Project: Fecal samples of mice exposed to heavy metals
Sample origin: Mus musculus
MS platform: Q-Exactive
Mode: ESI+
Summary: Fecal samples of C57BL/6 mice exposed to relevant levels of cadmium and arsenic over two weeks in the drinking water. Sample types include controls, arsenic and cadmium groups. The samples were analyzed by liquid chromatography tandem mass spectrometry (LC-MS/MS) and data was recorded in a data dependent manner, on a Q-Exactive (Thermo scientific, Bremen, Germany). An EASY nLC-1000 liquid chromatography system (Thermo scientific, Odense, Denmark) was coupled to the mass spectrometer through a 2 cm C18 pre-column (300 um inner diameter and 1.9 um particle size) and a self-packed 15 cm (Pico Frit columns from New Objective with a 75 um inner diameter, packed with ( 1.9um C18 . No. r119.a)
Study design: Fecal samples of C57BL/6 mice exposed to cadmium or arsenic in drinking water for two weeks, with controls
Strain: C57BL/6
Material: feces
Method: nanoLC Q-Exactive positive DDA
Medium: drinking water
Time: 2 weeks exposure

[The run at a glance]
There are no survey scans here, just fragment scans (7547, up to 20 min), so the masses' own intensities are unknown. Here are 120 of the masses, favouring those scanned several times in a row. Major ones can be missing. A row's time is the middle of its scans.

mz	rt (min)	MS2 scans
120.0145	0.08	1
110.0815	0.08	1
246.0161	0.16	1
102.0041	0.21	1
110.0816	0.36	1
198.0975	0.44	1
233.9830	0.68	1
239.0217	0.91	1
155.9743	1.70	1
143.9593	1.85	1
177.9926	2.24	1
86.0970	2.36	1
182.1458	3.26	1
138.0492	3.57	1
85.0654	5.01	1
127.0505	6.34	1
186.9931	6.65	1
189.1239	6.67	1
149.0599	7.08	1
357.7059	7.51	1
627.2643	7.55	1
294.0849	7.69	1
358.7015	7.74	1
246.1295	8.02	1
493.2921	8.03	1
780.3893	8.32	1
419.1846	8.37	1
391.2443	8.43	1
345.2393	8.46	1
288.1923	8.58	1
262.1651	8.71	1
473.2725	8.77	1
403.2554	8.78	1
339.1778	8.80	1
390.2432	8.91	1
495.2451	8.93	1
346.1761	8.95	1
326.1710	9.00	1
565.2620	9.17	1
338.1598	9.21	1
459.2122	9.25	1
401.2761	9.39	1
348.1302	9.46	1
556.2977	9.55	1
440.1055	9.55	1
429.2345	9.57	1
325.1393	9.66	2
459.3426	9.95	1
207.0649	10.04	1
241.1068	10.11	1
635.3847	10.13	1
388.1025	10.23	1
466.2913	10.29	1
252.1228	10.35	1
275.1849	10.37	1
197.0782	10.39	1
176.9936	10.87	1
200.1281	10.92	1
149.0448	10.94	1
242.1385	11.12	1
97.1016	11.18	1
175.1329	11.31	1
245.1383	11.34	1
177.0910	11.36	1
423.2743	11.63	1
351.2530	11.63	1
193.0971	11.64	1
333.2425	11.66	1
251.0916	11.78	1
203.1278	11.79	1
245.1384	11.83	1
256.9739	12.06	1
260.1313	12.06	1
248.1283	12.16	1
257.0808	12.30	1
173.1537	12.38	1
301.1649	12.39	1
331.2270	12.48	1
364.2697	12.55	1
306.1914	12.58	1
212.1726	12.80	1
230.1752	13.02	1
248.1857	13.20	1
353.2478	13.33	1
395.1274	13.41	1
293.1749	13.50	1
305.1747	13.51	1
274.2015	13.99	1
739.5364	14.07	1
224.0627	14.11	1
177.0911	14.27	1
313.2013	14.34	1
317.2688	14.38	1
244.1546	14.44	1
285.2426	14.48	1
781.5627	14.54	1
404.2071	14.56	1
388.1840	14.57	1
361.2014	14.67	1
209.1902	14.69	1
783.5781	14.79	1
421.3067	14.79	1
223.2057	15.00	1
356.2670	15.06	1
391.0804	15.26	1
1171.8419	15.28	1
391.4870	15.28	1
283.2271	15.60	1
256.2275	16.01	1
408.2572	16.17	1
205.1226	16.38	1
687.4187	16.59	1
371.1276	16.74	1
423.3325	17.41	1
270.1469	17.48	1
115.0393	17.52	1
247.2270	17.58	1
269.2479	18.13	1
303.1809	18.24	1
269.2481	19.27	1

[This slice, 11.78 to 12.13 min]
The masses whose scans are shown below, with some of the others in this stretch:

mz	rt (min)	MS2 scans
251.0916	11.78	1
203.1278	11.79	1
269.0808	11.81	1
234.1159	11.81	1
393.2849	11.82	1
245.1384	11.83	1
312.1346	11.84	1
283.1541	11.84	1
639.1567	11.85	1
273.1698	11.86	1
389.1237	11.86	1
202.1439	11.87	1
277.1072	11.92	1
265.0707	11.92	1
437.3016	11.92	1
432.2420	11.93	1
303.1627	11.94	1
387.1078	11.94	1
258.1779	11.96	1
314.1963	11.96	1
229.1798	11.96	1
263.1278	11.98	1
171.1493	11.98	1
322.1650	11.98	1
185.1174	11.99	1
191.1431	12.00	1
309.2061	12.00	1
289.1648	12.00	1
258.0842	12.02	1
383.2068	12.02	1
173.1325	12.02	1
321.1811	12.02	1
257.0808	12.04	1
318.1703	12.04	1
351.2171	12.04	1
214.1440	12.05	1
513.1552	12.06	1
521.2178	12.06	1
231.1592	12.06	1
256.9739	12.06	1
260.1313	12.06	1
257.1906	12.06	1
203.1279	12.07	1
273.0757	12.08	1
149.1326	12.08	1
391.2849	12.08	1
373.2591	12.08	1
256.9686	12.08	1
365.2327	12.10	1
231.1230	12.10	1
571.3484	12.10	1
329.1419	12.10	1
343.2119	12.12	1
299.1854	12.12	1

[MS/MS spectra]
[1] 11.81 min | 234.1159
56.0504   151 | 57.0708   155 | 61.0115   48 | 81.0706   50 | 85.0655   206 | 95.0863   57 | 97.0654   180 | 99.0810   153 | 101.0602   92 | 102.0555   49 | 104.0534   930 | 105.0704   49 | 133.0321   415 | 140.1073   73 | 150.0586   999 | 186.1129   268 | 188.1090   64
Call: Likely formula C10H19NO3S ([M+H]+, ion C10H20NO3S+). Likely class: Carboxylic acids and derivatives.
Peaks: 186.1129 C9H16NO3+ | 150.0586 C5H12NO2S+ | 140.1073 C8H14NO+ | 133.0321 C5H9O2S+ | 105.0704 C8H9+ | 104.0534 C4H10NS+ | 102.0555 C4H8NO2+ | 101.0602 C5H9O2+ | 99.0810 C6H11O+ | 97.0654 C6H9O+ | 95.0863 C7H11+ | 85.0655 C5H9O+ | 81.0706 C6H9+ | 61.0115 C2H5S+ | 57.0708 C4H9+ | 56.0504 C3H6N+

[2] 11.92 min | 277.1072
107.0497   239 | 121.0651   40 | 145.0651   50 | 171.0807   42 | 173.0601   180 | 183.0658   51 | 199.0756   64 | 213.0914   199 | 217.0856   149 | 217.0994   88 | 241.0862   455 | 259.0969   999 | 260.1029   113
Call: Likely formula C15H16O5 ([M+H]+, ion C15H17O5+).
Peaks: 259.0969 C15H15O4+ | 241.0862 C15H13O3+ | 213.0914 C14H13O2+ | 199.0756 C13H11O2+ | 183.0658 C9H11O4+ | 173.0601 C11H9O2+ | 171.0807 C12H11O+ | 145.0651 C10H9O+ | 121.0651 C8H9O+ | 107.0497 C7H7O+

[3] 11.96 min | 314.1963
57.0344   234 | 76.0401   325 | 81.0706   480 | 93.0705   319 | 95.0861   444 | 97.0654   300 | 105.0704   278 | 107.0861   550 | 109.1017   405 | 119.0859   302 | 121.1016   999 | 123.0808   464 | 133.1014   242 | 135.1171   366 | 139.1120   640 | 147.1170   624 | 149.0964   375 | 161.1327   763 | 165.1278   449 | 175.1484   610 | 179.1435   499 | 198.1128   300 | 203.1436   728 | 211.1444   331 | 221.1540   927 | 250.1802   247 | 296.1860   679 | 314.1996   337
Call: Ion formula C16H28NO5+; adduct and structure open.
Peaks: 314.1996 C16H28NO5+ (precursor) | 296.1860 C16H26NO4+ | 250.1802 C15H24NO2+ | 221.1540 C14H21O2+ | 203.1436 C14H19O+ | 198.1128 C10H16NO3+ | 179.1435 C12H19O+ | 175.1484 C13H19+ | 165.1278 C11H17O+ | 161.1327 C12H17+ | 149.0964 C10H13O+ | 147.1170 C11H15+ | 139.1120 C9H15O+ | 135.1171 C10H15+ | 133.1014 C10H13+ | 123.0808 C8H11O+ | 121.1016 C9H13+ | 119.0859 C9H11+ | 109.1017 C8H13+ | 107.0861 C8H11+ | 105.0704 C8H9+ | 97.0654 C6H9O+ | 95.0861 C7H11+ | 93.0705 C7H9+ | 81.0706 C6H9+ | 76.0401 C2H6NO2+ | 57.0344 C3H5O+

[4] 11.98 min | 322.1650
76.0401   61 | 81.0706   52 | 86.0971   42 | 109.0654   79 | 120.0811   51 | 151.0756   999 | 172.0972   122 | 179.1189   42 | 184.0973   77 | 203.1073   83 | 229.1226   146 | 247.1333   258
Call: Likely formula C17H23NO5 ([M+H]+, ion C17H24NO5+). Likely class: Carboxylic acids and derivatives.
Peaks: 247.1333 C15H19O3+ | 229.1226 C15H17O2+ | 203.1073 C13H15O2+ | 184.0973 C9H14NO3+ | 172.0972 C8H14NO3+ | 151.0756 C9H11O2+ | 120.0811 C8H10N+ | 109.0654 C7H9O+ | 86.0971 C5H12N+ | 81.0706 C6H9+ | 76.0401 C2H6NO2+
Structure candidates for C17H23NO5 [M+H]+, most likely first: Cc1c(O)cc2c(c1C)OC(C)(CCC(=O)NCC(=O)O)CC2 (in silico): 0.22 | other: 0.78

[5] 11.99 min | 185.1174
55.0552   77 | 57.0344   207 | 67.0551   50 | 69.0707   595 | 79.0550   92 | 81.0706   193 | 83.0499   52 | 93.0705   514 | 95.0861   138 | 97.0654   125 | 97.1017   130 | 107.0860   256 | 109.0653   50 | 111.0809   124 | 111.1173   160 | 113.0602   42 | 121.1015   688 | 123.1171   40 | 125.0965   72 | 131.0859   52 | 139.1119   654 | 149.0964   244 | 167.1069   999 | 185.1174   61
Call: Ion formula C10H17O3+; adduct and structure open.
Peaks: 185.1174 C10H17O3+ (precursor) | 167.1069 C10H15O2+ | 149.0964 C10H13O+ | 139.1119 C9H15O+ | 131.0859 C10H11+ | 125.0965 C8H13O+ | 123.1171 C9H15+ | 121.1015 C9H13+ | 113.0602 C6H9O2+ | 111.1173 C8H15+ | 111.0809 C7H11O+ | 109.0653 C7H9O+ | 107.0860 C8H11+ | 97.1017 C7H13+ | 97.0654 C6H9O+ | 95.0861 C7H11+ | 93.0705 C7H9+ | 83.0499 C5H7O+ | 81.0706 C6H9+ | 79.0550 C6H7+ | 69.0707 C5H9+ | 67.0551 C5H7+ | 57.0344 C3H5O+ | 55.0552 C4H7+

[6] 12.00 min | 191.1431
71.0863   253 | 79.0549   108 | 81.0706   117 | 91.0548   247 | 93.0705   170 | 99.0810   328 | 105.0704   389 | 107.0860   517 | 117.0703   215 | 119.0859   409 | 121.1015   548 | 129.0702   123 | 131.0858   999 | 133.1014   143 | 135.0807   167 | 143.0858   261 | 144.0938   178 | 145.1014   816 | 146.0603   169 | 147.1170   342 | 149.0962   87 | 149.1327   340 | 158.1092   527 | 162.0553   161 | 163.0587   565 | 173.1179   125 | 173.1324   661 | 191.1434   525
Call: Ion formula C13H19O+; adduct and structure open.
Peaks: 191.1434 C13H19O+ (precursor) | 173.1324 C13H17+ | 158.1092 C12H14+• | 149.1327 C11H17+ | 149.0962 C10H13O+ | 147.1170 C11H15+ | 145.1014 C11H13+ | 144.0938 C11H12+• | 143.0858 C11H11+ | 135.0807 C9H11O+ | 133.1014 C10H13+ | 131.0858 C10H11+ | 129.0702 C10H9+ | 121.1015 C9H13+ | 119.0859 C9H11+ | 117.0703 C9H9+ | 107.0860 C8H11+ | 105.0704 C8H9+ | 99.0810 C6H11O+ | 93.0705 C7H9+ | 91.0548 C7H7+ | 81.0706 C6H9+ | 79.0549 C6H7+ | 71.0863 C5H11+

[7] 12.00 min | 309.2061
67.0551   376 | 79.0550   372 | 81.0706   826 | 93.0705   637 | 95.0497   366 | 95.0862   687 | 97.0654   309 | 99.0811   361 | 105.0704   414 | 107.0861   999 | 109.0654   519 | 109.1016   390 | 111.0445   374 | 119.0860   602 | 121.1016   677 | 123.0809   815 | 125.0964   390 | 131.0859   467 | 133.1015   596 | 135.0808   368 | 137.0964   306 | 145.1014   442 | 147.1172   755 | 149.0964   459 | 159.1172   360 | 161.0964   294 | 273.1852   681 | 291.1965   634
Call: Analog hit: FA 18:2;O3 | [M+H-H2O]+ | delta -2.0157 | -H2. That gives C18H29O4+. The scaffold is a hypothesis.
Peaks: 291.1965 C18H27O3+ | 273.1852 C18H25O2+ | 161.0964 C11H13O+ | 159.1172 C12H15+ | 149.0964 C10H13O+ | 147.1172 C11H15+ | 145.1014 C11H13+ | 137.0964 C9H13O+ | 135.0808 C9H11O+ | 133.1015 C10H13+ | 131.0859 C10H11+ | 125.0964 C8H13O+ | 123.0809 C8H11O+ | 121.1016 C9H13+ | 119.0860 C9H11+ | 109.1016 C8H13+ | 109.0654 C7H9O+ | 107.0861 C8H11+ | 105.0704 C8H9+ | 97.0654 C6H9O+ | 95.0862 C7H11+ | 95.0497 C6H7O+ | 93.0705 C7H9+ | 81.0706 C6H9+ | 79.0550 C6H7+ | 67.0551 C5H7+

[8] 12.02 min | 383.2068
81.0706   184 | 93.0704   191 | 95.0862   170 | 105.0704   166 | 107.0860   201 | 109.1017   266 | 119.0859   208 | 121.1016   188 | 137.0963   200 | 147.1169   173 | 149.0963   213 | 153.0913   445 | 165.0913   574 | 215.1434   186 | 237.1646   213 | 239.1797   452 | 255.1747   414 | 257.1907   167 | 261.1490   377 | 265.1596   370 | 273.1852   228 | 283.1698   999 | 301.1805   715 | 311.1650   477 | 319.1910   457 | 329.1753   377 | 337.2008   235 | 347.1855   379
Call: Ion formula C20H31O7+; adduct and structure open.
Peaks: 347.1855 C20H27O5+ | 337.2008 C19H29O5+ | 329.1753 C20H25O4+ | 319.1910 C19H27O4+ | 311.1650 C20H23O3+ | 301.1805 C19H25O3+ | 283.1698 C19H23O2+ | 273.1852 C18H25O2+ | 265.1596 C19H21O+ | 261.1490 C16H21O3+ | 257.1907 C18H25O+ | 255.1747 C18H23O+ | 239.1797 C18H23+ | 237.1646 C18H21+ | 215.1434 C15H19O+ | 165.0913 C10H13O2+ | 153.0913 C9H13O2+ | 149.0963 C10H13O+ | 147.1169 C11H15+ | 137.0963 C9H13O+ | 121.1016 C9H13+ | 119.0859 C9H11+ | 109.1017 C8H13+ | 107.0860 C8H11+ | 105.0704 C8H9+ | 95.0862 C7H11+ | 93.0704 C7H9+ | 81.0706 C6H9+

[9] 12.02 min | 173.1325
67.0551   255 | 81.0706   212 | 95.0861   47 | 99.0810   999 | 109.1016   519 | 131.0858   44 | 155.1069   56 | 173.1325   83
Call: Ion formula C13H17+; adduct and structure open. Some main peaks are unassigned, so the spectrum may be mixed.

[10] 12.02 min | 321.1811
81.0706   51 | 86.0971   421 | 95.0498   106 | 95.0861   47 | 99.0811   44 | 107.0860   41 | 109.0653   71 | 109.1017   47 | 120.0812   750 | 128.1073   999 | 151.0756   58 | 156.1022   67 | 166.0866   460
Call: Likely formula C17H24N2O4 ([M+H]+, ion C17H25N2O4+). Likely class: Carboxylic acids and derivatives.
Peaks: 166.0866 C9H12NO2+ | 156.1022 C8H14NO2+ | 151.0756 C9H11O2+ | 128.1073 C7H14NO+ | 120.0812 C8H10N+ | 109.1017 C8H13+ | 109.0653 C7H9O+ | 107.0860 C8H11+ | 99.0811 C6H11O+ | 95.0861 C7H11+ | 95.0498 C6H7O+ | 86.0971 C5H12N+ | 81.0706 C6H9+
Structure candidates for C17H24N2O4 [M+H]+, most likely first: CC(=O)NC(CC(C)C)C(=O)NC(Cc1ccccc1)C(=O)O: 0.20 | CCC(C)C(NC(C)=O)C(=O)NC(Cc1ccccc1)C(=O)O (in silico): 0.16 | other: 0.64

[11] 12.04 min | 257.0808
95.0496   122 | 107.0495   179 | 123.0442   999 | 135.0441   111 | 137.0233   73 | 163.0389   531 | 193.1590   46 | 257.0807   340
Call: [M+H]+ of Dihydrodaidzein (C15H12O4); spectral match. O=C1c2ccc(O)cc2OCC1c1ccc(O)cc1. (Phenylpropanoids and polyketides / Isoflavonoids).
Peaks: 257.0807 C15H13O4+ (precursor) | 163.0389 C9H7O3+ | 137.0233 C7H5O3+ | 135.0441 C8H7O2+ | 123.0442 C7H7O2+ | 107.0495 C7H7O+ | 95.0496 C6H7O+

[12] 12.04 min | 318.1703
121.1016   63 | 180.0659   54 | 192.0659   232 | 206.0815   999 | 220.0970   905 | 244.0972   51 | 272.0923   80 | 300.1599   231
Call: Ion formula C18H24NO4+; adduct and structure open.
Peaks: 300.1599 C18H22NO3+ | 244.0972 C14H14NO3+ | 220.0970 C12H14NO3+ | 206.0815 C11H12NO3+ | 192.0659 C10H10NO3+ | 180.0659 C9H10NO3+ | 121.1016 C9H13+

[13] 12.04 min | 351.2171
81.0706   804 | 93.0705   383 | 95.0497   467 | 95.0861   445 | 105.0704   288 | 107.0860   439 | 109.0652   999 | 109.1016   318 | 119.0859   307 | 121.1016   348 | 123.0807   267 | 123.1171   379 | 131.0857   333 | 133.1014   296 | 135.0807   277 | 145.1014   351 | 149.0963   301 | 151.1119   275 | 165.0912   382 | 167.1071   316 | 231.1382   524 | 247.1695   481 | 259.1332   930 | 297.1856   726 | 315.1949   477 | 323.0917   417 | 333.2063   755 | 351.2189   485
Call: Precursor ion composition C20H31O5+; no structure assigned.
Peaks: 351.2189 C20H31O5+ (precursor) | 333.2063 C20H29O4+ | 297.1856 C20H25O2+ | 247.1695 C16H23O2+ | 231.1382 C15H19O2+ | 167.1071 C10H15O2+ | 165.0912 C10H13O2+ | 151.1119 C10H15O+ | 149.0963 C10H13O+ | 145.1014 C11H13+ | 135.0807 C9H11O+ | 133.1014 C10H13+ | 131.0857 C10H11+ | 123.1171 C9H15+ | 123.0807 C8H11O+ | 121.1016 C9H13+ | 119.0859 C9H11+ | 109.1016 C8H13+ | 109.0652 C7H9O+ | 107.0860 C8H11+ | 105.0704 C8H9+ | 95.0861 C7H11+ | 95.0497 C6H7O+ | 93.0705 C7H9+ | 81.0706 C6H9+

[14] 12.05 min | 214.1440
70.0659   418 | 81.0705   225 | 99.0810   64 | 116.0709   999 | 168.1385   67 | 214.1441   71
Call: Likely formula C11H19NO3 ([M+H]+, ion C11H20NO3+). Likely class: Carboxylic acids and derivatives.
Peaks: 214.1441 C11H20NO3+ (precursor) | 168.1385 C10H18NO+ | 116.0709 C5H10NO2+ | 99.0810 C6H11O+ | 81.0705 C6H9+ | 70.0659 C4H8N+
Structure candidates for C11H19NO3 [M+H]+, most likely first: 1-(4-methylpentanoyl)pyrrolidine-2-carboxylic acid, CC(C)CCC(=O)N1CCCC1C(=O)O (in silico): 0.11 | 1-hexanoylpyrrolidine-2-carboxylic acid, CCCCCC(=O)N1CCCC1C(=O)O: 0.08 | other: 0.81

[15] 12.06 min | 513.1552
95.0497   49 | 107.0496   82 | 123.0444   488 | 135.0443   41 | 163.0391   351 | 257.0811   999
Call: Elutes with scan 11, and the two masses fit one molecule, C15H12O4, as [M+H]+ there and [2M+H]+ here. That would make the ion C30H25O8+.
Peaks: 257.0811 C15H13O4+ | 163.0391 C9H7O3+ | 135.0443 C8H7O2+ | 123.0444 C7H7O2+ | 107.0496 C7H7O+ | 95.0497 C6H7O+

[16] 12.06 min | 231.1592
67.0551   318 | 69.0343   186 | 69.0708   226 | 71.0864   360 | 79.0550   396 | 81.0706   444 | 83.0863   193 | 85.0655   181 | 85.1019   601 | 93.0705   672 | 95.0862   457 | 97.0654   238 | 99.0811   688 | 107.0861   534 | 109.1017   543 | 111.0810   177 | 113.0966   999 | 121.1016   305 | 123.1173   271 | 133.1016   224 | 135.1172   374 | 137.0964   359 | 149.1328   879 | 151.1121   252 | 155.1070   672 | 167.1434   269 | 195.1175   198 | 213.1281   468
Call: Likely formula C12H22O4 ([M+H]+, ion C12H23O4+).
Peaks: 167.1434 C11H19O+ | 155.1070 C9H15O2+ | 151.1121 C10H15O+ | 149.1328 C11H17+ | 137.0964 C9H13O+ | 135.1172 C10H15+ | 133.1016 C10H13+ | 123.1173 C9H15+ | 121.1016 C9H13+ | 113.0966 C7H13O+ | 111.0810 C7H11O+ | 109.1017 C8H13+ | 107.0861 C8H11+ | 99.0811 C6H11O+ | 97.0654 C6H9O+ | 95.0862 C7H11+ | 93.0705 C7H9+ | 85.1019 C6H13+ | 85.0655 C5H9O+ | 83.0863 C6H11+ | 81.0706 C6H9+ | 79.0550 C6H7+ | 71.0864 C5H11+ | 69.0708 C5H9+ | 69.0343 C4H5O+ | 67.0551 C5H7+

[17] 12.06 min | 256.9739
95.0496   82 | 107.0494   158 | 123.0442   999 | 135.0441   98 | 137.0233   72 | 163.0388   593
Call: No confident formula. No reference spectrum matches.

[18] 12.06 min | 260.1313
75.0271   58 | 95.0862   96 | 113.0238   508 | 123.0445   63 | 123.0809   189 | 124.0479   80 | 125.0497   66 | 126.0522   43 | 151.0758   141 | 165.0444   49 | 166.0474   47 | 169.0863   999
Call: Tentative formulas, best first: C12H22NO3S+ 0.60. Top candidate: [M+H]+ of C12H21NO3S. If C12H22NO3S+: fragments: 169.0863 C9H13O3+, 151.0758 C9H11O2+, 123.0809 C8H11O+, 123.0445 C7H7O2+, 113.0238 C5H5O3+, 95.0862 C7H11+, 75.0271 C3H7S+. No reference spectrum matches.

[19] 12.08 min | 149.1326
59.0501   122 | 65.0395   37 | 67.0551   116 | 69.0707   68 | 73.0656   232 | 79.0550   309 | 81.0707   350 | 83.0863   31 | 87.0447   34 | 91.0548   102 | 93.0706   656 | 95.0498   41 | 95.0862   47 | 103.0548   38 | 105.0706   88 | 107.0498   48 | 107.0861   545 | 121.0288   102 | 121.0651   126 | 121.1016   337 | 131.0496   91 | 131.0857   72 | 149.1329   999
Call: Ion formula C11H17+; adduct and structure open.
Peaks: 149.1329 C11H17+ (precursor) | 121.1016 C9H13+ | 107.0861 C8H11+ | 105.0706 C8H9+ | 95.0862 C7H11+ | 93.0706 C7H9+ | 91.0548 C7H7+ | 83.0863 C6H11+ | 81.0707 C6H9+ | 79.0550 C6H7+ | 69.0707 C5H9+ | 67.0551 C5H7+ | 65.0395 C5H5+

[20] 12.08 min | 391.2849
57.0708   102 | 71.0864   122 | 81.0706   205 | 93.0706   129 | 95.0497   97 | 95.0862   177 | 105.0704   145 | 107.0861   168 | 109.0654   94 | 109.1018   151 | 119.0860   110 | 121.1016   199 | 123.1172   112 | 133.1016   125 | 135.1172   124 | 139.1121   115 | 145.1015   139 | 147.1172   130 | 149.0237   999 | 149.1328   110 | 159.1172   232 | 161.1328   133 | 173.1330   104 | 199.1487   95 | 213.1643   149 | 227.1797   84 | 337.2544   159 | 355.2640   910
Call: Ion formula C24H39O4+; adduct and structure open. Likely class: Steroids and steroid derivatives.
Peaks: 355.2640 C24H35O2+ | 337.2544 C24H33O+ | 227.1797 C17H23+ | 213.1643 C16H21+ | 199.1487 C15H19+ | 173.1330 C13H17+ | 161.1328 C12H17+ | 159.1172 C12H15+ | 149.1328 C11H17+ | 149.0237 C8H5O3+ | 147.1172 C11H15+ | 145.1015 C11H13+ | 139.1121 C9H15O+ | 135.1172 C10H15+ | 133.1016 C10H13+ | 123.1172 C9H15+ | 121.1016 C9H13+ | 119.0860 C9H11+ | 109.1018 C8H13+ | 109.0654 C7H9O+ | 107.0861 C8H11+ | 105.0704 C8H9+ | 95.0862 C7H11+ | 95.0497 C6H7O+ | 93.0706 C7H9+ | 81.0706 C6H9+ | 71.0864 C5H11+ | 57.0708 C4H9+

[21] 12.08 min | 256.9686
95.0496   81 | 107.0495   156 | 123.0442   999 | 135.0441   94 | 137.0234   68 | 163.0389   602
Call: No confident formula. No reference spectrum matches.

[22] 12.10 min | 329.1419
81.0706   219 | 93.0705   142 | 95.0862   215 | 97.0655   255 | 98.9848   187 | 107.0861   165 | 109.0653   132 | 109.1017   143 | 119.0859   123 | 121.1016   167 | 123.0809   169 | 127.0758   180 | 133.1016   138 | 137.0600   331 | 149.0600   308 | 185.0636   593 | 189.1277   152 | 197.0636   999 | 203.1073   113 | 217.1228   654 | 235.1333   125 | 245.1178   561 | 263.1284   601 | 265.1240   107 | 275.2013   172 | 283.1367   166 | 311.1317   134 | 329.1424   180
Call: Tentative composition C16H25O5S+.
Peaks: 329.1424 C16H25O5S+ (precursor) | 311.1317 C16H23O4S+ | 283.1367 C15H23O3S+ | 263.1284 C15H19O4+ | 245.1178 C15H17O3+ | 235.1333 C14H19O3+ | 217.1228 C14H17O2+ | 203.1073 C13H15O2+ | 197.0636 C10H13O2S+ | 189.1277 C13H17O+ | 185.0636 C9H13O2S+ | 149.0600 C9H9O2+ | 137.0600 C8H9O2+ | 133.1016 C10H13+ | 127.0758 C7H11O2+ | 123.0809 C8H11O+ | 121.1016 C9H13+ | 119.0859 C9H11+ | 109.1017 C8H13+ | 109.0653 C7H9O+ | 107.0861 C8H11+ | 97.0655 C6H9O+ | 95.0862 C7H11+ | 93.0705 C7H9+ | 81.0706 C6H9+

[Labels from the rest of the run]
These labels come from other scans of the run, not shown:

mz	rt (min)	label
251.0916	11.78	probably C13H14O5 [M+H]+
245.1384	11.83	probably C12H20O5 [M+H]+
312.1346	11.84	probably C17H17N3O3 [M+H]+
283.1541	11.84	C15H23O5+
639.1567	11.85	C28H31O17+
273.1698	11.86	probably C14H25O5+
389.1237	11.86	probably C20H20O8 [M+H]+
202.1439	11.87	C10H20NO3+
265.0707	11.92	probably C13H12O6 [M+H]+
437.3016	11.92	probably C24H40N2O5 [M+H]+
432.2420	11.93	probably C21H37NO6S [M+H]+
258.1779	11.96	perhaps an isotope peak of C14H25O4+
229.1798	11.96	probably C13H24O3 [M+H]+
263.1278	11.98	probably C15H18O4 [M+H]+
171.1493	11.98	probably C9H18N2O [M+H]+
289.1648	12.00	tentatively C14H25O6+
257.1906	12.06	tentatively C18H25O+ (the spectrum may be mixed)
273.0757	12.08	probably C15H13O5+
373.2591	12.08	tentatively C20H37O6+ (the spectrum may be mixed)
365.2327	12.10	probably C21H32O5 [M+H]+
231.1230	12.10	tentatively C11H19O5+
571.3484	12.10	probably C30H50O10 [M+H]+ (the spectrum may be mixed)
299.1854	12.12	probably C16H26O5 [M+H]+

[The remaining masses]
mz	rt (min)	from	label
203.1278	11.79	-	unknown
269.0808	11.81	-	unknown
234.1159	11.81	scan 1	probably C10H19NO3S [M+H]+
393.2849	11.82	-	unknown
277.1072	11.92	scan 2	probably C15H16O5 [M+H]+
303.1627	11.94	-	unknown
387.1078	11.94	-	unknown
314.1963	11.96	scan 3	C16H28NO5+
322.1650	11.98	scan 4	probably C17H23NO5 [M+H]+
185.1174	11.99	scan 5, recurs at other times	C10H17O3+ (perhaps background, or a peak's tail)
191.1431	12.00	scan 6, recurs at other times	C13H19O+ (perhaps background, or a peak's tail)
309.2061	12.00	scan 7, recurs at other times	C18H29O4+ (perhaps background, or a peak's tail)
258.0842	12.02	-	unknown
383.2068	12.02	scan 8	C20H31O7+
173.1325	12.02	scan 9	probably C13H17+ (the spectrum may be mixed)
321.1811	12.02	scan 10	probably C17H24N2O4 [M+H]+
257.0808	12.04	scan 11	putatively Dihydrodaidzein, C15H12O4 [M+H]+
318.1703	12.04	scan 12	C18H24NO4+
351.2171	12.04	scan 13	C20H31O5+
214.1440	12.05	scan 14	probably C11H19NO3 [M+H]+
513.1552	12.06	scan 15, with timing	probably [2M+H]+ of the molecule that gives 257.0808 (putatively Dihydrodaidzein)
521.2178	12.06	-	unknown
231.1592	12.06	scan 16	probably C12H22O4 [M+H]+
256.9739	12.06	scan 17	unknown
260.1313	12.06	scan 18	unknown
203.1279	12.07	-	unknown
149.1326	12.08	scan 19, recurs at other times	C11H17+ (perhaps background, or a peak's tail)
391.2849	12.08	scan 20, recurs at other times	C24H39O4+ (perhaps background, or a peak's tail)
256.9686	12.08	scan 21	unknown
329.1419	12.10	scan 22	tentatively C16H25O5S+
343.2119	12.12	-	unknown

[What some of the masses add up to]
- At 12.04 min, 2 masses probably come from one molecule, putatively Dihydrodaidzein (C15H12O4): 257.0808 [M+H]+ and 513.1552 [2M+H]+.